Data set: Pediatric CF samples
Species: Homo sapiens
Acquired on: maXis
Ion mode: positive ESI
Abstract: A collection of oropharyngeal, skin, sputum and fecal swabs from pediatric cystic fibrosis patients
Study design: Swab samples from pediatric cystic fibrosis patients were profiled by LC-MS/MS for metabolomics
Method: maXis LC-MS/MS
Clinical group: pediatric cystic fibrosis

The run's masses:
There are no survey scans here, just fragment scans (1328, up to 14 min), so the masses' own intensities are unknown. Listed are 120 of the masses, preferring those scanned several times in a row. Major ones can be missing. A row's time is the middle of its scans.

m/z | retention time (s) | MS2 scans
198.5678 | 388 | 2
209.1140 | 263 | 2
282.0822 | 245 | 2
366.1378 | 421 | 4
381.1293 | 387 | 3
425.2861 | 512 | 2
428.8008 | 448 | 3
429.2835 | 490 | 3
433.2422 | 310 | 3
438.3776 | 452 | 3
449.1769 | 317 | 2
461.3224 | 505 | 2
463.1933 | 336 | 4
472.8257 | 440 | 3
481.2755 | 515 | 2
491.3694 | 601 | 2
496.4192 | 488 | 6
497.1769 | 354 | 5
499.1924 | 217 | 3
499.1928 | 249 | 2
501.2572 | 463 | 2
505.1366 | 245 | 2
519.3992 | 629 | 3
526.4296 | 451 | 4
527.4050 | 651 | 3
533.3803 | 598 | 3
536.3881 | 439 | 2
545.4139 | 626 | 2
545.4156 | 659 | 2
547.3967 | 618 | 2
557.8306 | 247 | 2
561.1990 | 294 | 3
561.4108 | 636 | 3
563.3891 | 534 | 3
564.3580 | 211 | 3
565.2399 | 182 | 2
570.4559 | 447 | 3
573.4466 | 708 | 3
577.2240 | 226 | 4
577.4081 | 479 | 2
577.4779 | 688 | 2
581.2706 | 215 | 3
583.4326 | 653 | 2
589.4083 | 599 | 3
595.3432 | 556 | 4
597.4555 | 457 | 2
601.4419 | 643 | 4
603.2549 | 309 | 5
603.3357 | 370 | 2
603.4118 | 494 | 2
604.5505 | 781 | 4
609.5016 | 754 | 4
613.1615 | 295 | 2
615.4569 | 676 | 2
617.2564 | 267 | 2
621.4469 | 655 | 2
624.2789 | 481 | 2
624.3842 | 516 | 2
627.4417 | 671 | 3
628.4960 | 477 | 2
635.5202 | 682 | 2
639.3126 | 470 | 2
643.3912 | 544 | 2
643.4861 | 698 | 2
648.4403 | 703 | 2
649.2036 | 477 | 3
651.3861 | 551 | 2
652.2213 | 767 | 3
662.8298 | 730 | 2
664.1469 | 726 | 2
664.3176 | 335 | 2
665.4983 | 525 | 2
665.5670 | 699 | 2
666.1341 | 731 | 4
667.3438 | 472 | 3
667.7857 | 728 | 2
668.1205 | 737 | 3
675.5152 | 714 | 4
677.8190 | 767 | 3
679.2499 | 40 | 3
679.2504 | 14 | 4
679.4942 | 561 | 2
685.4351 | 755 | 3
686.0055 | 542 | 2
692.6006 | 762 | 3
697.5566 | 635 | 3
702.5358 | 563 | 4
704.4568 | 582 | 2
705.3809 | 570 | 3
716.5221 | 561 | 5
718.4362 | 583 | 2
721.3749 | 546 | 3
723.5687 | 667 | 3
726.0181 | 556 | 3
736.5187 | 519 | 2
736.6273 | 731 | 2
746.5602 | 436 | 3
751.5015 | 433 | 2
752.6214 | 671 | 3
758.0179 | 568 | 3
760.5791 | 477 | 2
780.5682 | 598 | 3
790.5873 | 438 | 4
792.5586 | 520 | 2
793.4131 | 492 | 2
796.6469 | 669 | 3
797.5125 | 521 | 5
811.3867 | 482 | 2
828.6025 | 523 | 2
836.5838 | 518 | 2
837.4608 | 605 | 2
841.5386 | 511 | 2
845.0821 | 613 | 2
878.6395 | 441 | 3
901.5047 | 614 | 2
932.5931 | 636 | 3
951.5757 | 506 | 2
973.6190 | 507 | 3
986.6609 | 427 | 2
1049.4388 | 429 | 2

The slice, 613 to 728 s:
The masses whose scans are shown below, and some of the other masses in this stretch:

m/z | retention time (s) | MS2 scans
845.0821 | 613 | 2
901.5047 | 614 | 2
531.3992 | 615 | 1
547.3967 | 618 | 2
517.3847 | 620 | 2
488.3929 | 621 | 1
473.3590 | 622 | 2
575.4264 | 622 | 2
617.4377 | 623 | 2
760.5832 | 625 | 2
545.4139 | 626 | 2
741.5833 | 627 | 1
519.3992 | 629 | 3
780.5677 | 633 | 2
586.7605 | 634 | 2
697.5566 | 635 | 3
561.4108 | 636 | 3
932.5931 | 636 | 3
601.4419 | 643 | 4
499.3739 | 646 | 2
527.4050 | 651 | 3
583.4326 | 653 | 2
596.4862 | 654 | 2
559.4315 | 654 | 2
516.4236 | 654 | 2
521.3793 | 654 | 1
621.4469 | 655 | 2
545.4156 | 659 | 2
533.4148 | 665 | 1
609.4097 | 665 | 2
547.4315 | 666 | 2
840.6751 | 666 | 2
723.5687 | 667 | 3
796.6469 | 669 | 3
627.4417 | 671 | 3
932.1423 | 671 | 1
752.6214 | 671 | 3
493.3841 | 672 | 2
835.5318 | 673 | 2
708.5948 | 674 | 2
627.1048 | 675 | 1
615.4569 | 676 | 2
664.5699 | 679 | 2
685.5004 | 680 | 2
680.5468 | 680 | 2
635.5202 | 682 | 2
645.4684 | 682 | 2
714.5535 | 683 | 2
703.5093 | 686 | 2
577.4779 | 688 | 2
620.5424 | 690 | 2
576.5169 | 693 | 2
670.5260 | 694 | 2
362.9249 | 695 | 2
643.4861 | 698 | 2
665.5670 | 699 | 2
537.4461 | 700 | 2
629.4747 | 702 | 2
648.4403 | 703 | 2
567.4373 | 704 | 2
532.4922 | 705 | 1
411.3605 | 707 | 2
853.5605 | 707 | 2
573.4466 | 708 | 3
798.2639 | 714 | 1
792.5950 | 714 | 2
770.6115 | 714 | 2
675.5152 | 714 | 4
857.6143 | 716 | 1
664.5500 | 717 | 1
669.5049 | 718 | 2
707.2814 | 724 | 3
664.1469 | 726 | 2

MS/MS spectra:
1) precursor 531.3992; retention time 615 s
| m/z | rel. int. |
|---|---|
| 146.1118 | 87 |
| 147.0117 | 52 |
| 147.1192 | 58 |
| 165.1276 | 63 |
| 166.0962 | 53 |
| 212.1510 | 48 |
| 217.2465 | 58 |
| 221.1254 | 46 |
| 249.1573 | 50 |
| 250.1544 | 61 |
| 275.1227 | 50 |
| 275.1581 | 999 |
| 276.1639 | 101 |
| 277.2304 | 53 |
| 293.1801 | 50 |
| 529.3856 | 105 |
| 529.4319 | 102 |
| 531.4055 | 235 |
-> Fragments with one fitting formula: 166.0962 C8H12N3O+, 165.1276 C11H17O+.

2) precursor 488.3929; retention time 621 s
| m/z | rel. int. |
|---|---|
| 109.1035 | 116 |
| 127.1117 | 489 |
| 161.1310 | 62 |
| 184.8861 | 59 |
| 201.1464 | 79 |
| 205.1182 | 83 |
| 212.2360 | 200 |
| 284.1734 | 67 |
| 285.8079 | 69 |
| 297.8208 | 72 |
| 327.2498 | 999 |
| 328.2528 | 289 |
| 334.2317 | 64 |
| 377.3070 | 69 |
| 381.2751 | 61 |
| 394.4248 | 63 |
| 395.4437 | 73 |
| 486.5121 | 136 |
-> Ion formula probably C27H54NO6+. This ion alone may not settle the call.

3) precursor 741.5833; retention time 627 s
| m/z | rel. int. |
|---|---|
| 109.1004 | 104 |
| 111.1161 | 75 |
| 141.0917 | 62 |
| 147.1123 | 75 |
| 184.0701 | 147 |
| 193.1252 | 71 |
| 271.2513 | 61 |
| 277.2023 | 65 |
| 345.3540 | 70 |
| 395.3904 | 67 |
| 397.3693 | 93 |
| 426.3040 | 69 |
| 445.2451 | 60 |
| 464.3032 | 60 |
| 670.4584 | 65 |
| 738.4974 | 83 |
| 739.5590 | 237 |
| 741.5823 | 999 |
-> Ion formula probably C40H83N2NaO6P+. This ion alone may not settle the call.

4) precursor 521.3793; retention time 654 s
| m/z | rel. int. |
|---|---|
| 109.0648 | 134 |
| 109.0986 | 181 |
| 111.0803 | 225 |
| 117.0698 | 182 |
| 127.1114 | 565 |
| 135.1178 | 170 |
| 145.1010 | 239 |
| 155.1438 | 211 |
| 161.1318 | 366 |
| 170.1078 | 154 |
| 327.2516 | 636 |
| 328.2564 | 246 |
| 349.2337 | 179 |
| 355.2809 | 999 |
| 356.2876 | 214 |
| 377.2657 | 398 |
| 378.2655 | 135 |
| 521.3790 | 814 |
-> Ion formula probably C29H54NaO6+. (p = 0.59).
Fragment ions:
- 521.3790: C29H54NaO6+ (precursor)
- 377.2657: C21H38NaO4+
- 355.2809: C19H40NaO4+
- 349.2337: C19H34NaO4+
- 327.2516: C19H35O4+
- 170.1078: C13H14+•
- 161.1318: C12H17+
- 145.1010: C11H13+
- 127.1114: C8H15O+
- 117.0698: C9H9+
- 111.0803: C7H11O+
- 109.0648: C7H9O+

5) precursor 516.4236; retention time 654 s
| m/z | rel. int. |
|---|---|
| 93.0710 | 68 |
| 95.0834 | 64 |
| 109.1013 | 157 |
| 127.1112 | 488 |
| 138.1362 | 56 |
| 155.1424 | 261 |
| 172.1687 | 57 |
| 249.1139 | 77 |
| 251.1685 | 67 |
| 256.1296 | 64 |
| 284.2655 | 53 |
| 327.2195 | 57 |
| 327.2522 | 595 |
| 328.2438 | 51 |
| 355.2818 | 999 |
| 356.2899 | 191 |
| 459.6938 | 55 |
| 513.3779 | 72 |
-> C29H58NO6+; most likely C29H54O6 as [M+NH4]+. No structure assigned. (p = 0.92). Likely class: Glycerolipids.
Fragment ions:
- 355.2818: C21H39O4+
- 327.2522: C19H35O4+
- 172.1687: C10H22NO+
- 155.1424: C10H19O+
- 127.1112: C8H15O+
- 109.1013: C8H13+

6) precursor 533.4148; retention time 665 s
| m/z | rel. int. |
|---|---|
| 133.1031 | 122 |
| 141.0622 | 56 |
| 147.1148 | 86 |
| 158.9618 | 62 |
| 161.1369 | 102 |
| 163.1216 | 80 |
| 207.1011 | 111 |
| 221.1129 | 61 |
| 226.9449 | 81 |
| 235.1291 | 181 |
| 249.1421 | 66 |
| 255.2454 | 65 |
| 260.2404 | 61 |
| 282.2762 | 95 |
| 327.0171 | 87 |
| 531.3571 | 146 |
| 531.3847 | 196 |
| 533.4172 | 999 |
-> Ion formula probably C31H58NaO5+. This ion alone may not settle the call.

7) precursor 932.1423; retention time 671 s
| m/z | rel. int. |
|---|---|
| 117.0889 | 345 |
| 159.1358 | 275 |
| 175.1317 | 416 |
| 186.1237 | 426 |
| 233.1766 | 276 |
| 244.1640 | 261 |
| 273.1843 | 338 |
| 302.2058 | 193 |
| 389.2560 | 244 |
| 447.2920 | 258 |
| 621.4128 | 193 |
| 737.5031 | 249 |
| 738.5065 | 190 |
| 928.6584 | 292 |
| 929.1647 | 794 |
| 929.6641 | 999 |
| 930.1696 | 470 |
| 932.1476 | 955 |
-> Not annotated.

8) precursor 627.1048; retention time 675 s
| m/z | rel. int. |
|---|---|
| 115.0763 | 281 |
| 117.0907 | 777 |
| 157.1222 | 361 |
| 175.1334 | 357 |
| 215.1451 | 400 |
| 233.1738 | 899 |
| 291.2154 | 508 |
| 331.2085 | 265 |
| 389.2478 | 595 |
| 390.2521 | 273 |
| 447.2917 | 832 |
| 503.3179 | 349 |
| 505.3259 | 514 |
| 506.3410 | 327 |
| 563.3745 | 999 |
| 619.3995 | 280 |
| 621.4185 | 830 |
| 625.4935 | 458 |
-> Fragments with one fitting formula: 157.1222 C9H17O2+, 117.0907 C6H13O2+.

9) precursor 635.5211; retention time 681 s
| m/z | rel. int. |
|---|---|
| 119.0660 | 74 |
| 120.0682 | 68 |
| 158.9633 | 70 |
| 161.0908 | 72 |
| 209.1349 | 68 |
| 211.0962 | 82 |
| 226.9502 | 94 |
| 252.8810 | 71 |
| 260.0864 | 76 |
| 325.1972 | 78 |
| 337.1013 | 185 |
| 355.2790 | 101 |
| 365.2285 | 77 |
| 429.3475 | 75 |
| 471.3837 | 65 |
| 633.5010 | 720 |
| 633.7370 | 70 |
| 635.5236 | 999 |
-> Fragments with one fitting formula: 161.0908 C6H13N2O3+.

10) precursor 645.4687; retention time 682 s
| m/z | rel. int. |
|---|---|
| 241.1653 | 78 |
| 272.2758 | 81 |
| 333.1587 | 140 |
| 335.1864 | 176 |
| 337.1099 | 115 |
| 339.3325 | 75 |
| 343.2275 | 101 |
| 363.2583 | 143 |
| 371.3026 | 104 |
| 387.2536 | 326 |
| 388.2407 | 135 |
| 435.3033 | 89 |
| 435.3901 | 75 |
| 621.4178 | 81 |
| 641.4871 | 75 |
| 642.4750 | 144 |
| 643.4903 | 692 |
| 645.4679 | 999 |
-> No confident match or formula.

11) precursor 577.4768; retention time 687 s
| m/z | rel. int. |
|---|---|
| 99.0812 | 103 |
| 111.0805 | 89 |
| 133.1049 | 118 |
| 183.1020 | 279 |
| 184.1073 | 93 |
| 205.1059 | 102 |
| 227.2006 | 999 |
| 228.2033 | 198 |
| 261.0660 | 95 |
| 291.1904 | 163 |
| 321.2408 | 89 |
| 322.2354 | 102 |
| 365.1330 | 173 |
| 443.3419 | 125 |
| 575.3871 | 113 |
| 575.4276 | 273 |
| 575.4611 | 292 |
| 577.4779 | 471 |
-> Ranked ion formulas (unconfirmed): C31H65N2O7+, score 0.15. Fragments with one fitting formula: 111.0805 C7H11O+.

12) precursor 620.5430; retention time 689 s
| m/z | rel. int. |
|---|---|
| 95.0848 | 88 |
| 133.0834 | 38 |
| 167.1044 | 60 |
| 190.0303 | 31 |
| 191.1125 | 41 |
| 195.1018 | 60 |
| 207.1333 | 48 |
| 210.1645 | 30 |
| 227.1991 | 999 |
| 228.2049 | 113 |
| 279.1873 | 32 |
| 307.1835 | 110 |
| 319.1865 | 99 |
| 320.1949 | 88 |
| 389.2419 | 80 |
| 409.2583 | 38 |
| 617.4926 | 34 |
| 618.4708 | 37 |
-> Tentatively CCCCCCCCCCCCCOCCOCCOCCOCCOCCOC(=O)CCCCCCCCCCC or a related isomer (C35H70O7, [M+NH4]+). A better scan would help confirm this. (p = 0.54).
Fragment ions:
- 227.1991: C14H27O2+
- 195.1018: C11H15O3+
- 95.0848: C7H11+

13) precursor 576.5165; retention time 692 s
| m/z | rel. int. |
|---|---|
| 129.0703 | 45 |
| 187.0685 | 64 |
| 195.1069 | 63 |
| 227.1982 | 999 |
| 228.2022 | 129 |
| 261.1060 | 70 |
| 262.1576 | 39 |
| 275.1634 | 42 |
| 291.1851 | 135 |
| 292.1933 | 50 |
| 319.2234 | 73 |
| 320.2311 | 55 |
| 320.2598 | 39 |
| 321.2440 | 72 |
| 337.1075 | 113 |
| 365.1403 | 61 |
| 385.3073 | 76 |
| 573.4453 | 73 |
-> The ion is C33H70NO6+. A better scan would help confirm this. Some main peaks are unassigned, so the spectrum may be mixed.

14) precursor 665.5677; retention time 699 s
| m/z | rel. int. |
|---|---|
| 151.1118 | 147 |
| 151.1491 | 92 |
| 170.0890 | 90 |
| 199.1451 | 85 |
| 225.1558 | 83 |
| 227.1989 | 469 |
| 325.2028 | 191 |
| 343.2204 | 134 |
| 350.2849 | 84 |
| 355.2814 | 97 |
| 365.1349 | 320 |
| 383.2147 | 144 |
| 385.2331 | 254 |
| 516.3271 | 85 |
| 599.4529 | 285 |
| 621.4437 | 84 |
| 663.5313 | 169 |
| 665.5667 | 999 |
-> Fragments with one fitting formula: 151.1118 C10H15O+.

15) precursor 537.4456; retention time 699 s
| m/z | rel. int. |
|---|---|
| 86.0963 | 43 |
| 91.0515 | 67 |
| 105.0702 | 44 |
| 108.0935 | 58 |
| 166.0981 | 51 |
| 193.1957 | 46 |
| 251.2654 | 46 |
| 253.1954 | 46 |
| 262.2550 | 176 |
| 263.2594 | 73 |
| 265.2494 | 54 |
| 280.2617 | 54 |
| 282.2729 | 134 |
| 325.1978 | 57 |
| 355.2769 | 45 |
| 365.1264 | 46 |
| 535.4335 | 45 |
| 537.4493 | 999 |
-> Fragments with one fitting formula: 105.0702 C8H9+, 86.0963 C5H12N+.

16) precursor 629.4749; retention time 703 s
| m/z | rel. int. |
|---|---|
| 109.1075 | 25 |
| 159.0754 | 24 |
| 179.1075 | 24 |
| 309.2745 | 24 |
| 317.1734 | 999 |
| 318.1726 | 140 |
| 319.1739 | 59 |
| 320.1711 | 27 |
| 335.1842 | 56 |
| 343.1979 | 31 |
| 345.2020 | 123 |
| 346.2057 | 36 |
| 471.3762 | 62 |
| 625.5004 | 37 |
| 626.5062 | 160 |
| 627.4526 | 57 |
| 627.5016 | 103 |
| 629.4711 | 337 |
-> Ion formula probably C39H65O6+. A better scan would help confirm this. (p = 0.81).
Fragment ions:
- 629.4711: C39H65O6+ (precursor)
- 335.1842: C19H27O5+
- 317.1734: C19H25O4+

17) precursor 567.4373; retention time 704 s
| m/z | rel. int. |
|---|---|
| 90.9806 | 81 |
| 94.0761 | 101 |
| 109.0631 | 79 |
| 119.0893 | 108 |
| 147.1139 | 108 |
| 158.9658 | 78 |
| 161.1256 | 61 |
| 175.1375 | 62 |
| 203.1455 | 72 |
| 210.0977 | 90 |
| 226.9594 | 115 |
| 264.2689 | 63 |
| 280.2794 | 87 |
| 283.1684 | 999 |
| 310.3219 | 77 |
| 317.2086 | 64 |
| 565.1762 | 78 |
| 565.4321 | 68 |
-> Ion formula probably C37H59O4+. A better scan would help confirm this. (p = 0.81).
Structure candidates for C37H60O5 [M+H-H2O]+, most likely first:
- Hericene C, CCCCCCCCCCCCCCCCCC(=O)OCc1cc(OC)c(CC=C(C)CCC=C(C)C)c(O)c1C=O, p=0.15
- other, p=0.85
Fragment ions:
- 317.2086: C20H29O3+
- 283.1684: C19H23O2+

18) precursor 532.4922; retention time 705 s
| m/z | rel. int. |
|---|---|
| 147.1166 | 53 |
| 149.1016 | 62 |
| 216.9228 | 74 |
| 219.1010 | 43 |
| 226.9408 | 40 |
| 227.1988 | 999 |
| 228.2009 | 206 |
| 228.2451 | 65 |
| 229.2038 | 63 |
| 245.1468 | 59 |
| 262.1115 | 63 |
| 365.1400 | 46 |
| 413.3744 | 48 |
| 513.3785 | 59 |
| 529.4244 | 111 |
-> C31H66NO5+; most likely C31H62O5 as [M+NH4]+. No structure assigned. (p = 0.94).
Structure candidates for C31H62O5 [M+NH4]+, most likely first:
- 2-[2-(2-tridecoxyethoxy)ethoxy]ethyl dodecanoate, CCCCCCCCCCCCCOCCOCCOCCOC(=O)CCCCCCCCCCC, p=0.49
- other, p=0.51
Fragment ions:
- 227.1988: C14H27O2+
- 147.1166: C11H15+

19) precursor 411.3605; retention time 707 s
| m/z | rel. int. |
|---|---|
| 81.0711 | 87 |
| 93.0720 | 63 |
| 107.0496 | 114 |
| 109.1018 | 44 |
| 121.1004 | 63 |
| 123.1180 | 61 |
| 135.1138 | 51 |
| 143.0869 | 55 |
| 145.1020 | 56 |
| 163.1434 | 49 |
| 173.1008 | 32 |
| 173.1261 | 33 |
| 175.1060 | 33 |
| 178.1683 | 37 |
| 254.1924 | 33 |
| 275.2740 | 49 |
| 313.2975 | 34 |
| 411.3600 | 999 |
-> Ion formula probably C29H47O+.

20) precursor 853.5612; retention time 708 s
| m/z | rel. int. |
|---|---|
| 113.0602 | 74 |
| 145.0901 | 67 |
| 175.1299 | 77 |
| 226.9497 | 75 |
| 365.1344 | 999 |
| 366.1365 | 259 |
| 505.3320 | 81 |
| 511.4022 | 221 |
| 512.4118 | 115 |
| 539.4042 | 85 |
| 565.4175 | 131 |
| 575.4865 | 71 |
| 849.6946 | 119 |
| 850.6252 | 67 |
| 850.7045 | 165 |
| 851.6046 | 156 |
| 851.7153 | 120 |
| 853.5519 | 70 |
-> Fragments with one fitting formula: 113.0602 C6H9O2+.

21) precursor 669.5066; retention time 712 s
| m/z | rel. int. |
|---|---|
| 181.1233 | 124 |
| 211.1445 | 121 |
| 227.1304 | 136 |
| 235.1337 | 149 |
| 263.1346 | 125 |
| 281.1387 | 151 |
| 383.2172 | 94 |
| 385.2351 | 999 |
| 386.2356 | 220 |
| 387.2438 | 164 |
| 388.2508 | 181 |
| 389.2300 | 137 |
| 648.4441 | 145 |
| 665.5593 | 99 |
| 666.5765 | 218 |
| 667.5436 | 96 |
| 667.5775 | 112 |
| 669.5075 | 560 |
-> Ion formula probably C42H69O6+. A better scan would help confirm this.

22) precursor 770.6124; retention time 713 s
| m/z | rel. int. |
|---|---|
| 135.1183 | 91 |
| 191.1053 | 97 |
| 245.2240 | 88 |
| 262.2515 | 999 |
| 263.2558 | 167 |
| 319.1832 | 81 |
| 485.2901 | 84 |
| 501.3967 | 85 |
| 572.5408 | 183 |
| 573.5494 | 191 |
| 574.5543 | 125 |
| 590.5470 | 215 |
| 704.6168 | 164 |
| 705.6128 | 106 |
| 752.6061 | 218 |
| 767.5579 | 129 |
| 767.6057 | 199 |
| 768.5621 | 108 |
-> C44H84NO9+; most likely C44H83NO9 as [M+H]+. No structure assigned. (p = 0.83).
Fragment ions:
- 590.5470: C38H72NO3+
- 574.5543: C38H72NO2+
- 572.5408: C38H70NO2+
- 262.2515: C18H32N+
- 191.1053: C12H15O2+

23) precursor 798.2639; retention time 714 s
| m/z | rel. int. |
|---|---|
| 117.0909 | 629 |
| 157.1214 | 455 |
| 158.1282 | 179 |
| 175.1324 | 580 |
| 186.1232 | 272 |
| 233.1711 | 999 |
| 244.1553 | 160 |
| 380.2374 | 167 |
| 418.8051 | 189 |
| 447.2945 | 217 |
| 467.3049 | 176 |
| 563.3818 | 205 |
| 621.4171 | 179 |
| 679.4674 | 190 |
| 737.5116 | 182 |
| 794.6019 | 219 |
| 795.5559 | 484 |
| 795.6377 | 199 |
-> Fragments with one fitting formula: 158.1282 C7H16N3O+, 117.0909 C6H13O2+.

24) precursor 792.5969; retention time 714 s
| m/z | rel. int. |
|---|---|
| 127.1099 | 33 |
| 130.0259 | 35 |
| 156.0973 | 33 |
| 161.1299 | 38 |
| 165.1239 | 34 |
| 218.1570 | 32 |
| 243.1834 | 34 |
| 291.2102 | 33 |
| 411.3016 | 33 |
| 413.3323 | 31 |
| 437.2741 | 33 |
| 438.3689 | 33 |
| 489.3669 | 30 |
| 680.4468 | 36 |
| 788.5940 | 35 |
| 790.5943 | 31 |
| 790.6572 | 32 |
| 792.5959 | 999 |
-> Elutes with scan 22, and the two masses fit one molecule, C44H83NO9, as [M+H]+ there and [M+Na]+ here. The ion is then C44H83NNaO9+.

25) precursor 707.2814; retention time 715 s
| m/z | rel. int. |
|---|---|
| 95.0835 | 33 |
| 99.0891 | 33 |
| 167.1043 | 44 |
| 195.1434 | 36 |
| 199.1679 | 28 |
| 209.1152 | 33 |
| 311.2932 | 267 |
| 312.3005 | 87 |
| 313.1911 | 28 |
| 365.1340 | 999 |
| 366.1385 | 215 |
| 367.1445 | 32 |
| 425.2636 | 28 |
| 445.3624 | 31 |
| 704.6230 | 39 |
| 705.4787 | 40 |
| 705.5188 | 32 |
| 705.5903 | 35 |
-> Ion formula probably C40H44NaO10+. A better scan would help confirm this. (p = 0.69).
Fragment ions:
- 365.1340: C20H22NaO5+
- 167.1043: C8H16NaO2+

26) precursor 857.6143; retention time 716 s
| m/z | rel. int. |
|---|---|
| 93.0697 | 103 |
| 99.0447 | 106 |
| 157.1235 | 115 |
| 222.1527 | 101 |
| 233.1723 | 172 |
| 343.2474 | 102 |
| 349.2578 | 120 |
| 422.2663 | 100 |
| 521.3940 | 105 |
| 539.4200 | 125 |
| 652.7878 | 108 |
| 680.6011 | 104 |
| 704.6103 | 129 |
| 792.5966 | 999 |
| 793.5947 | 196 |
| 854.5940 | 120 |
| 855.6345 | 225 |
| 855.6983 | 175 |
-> Fragments with one fitting formula: 93.0697 C7H9+.

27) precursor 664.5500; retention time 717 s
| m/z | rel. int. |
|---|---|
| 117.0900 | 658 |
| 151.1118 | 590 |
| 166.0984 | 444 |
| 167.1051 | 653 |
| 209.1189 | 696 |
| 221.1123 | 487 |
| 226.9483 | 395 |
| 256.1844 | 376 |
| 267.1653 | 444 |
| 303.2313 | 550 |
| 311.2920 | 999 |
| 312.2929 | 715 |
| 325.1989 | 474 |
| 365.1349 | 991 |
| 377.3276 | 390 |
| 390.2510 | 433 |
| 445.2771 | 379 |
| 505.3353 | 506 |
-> Ion formula probably C40H74NO6+.

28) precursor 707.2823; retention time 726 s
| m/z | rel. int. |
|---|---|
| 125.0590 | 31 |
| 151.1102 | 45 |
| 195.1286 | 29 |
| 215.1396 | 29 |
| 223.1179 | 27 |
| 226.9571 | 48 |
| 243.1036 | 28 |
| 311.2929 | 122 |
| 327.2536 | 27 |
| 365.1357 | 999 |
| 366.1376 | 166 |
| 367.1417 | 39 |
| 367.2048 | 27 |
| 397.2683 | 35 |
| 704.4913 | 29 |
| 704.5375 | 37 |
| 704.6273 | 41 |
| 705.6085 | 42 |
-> Ion formula probably C40H44NaO10+. A better scan would help confirm this. (p = 0.70)

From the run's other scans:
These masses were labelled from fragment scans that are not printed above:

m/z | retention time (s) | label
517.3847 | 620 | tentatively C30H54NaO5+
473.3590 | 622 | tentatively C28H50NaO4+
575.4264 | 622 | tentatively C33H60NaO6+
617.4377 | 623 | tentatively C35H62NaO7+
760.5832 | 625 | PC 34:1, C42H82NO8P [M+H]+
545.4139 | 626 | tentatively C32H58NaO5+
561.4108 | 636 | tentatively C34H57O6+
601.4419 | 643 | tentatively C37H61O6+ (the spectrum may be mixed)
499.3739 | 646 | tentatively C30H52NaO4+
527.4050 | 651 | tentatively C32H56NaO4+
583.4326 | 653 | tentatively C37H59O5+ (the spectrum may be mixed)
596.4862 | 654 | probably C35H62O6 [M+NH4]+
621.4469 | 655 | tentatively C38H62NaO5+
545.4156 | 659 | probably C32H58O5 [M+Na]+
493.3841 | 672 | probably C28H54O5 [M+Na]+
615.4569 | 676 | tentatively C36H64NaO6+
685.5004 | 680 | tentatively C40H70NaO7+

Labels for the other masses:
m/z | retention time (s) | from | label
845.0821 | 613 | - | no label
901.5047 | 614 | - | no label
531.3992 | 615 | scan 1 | no label
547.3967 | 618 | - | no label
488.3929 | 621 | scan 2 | tentatively C27H54NO6+
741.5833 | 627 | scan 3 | tentatively C40H83N2NaO6P+
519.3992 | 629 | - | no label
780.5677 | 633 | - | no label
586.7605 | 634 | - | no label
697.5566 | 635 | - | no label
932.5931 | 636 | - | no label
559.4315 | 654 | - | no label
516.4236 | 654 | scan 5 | probably C29H54O6 [M+NH4]+
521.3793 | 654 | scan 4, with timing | probably [M+Na]+ of the molecule that gives 516.4236 (C29H54O6)
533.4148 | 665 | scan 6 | tentatively C31H58NaO5+
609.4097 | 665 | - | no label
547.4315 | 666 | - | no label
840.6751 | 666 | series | likely a PEG-type polymer or detergent, in a series 44.026 Da apart in neutral mass
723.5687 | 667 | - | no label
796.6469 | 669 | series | likely a PEG-type polymer or detergent, in a series 44.026 Da apart in neutral mass
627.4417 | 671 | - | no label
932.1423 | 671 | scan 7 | no label
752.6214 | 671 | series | likely a PEG-type polymer or detergent, in a series 44.026 Da apart in neutral mass
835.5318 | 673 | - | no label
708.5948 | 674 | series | likely a PEG-type polymer or detergent, in a series 44.026 Da apart in neutral mass
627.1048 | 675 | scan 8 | no label
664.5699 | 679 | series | likely a PEG-type polymer or detergent, in a series 44.026 Da apart in neutral mass
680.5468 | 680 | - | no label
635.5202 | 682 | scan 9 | no label
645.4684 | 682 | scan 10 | no label
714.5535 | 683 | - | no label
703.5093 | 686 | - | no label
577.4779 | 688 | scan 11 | no label
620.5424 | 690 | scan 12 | tentatively CCCCCCCCCCCCCOCCOCCOCCOCCOCCOC(=O)CCCCCCCCCCC or an isomer, C35H70O7 [M+NH4]+, usually a lab contaminant
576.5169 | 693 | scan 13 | probably C33H70NO6+ (the spectrum may be mixed), in a PEG-type series, so probably a contaminant
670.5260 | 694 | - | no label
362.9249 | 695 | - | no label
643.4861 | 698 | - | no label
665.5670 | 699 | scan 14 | no label
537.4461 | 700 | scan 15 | no label
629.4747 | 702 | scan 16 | tentatively C39H65O6+
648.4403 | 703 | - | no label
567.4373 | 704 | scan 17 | tentatively C37H59O4+
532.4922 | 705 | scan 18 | probably C31H62O5 [M+NH4]+, in a PEG-type series, so probably a contaminant
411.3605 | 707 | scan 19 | tentatively C29H47O+
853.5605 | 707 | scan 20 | no label
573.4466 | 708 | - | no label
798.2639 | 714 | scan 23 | no label
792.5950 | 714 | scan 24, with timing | probably [M+Na]+ of the molecule that gives 770.6115 (C44H83NO9)
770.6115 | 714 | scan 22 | probably C44H83NO9 [M+H]+
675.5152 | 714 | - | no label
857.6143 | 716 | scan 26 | no label
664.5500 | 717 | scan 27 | tentatively C40H74NO6+
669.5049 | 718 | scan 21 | tentatively C42H69O6+
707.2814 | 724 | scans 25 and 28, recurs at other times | tentatively C40H44NaO10+ (perhaps background, or a peak's tail)
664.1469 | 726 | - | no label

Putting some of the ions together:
- At 654 s, 2 masses probably come from one molecule, C29H54O6: 516.4236 [M+NH4]+ and 521.3793 [M+Na]+.
- At 714 s, 2 masses probably come from one molecule, C44H83NO9: 770.6115 [M+H]+ and 792.5950 [M+Na]+.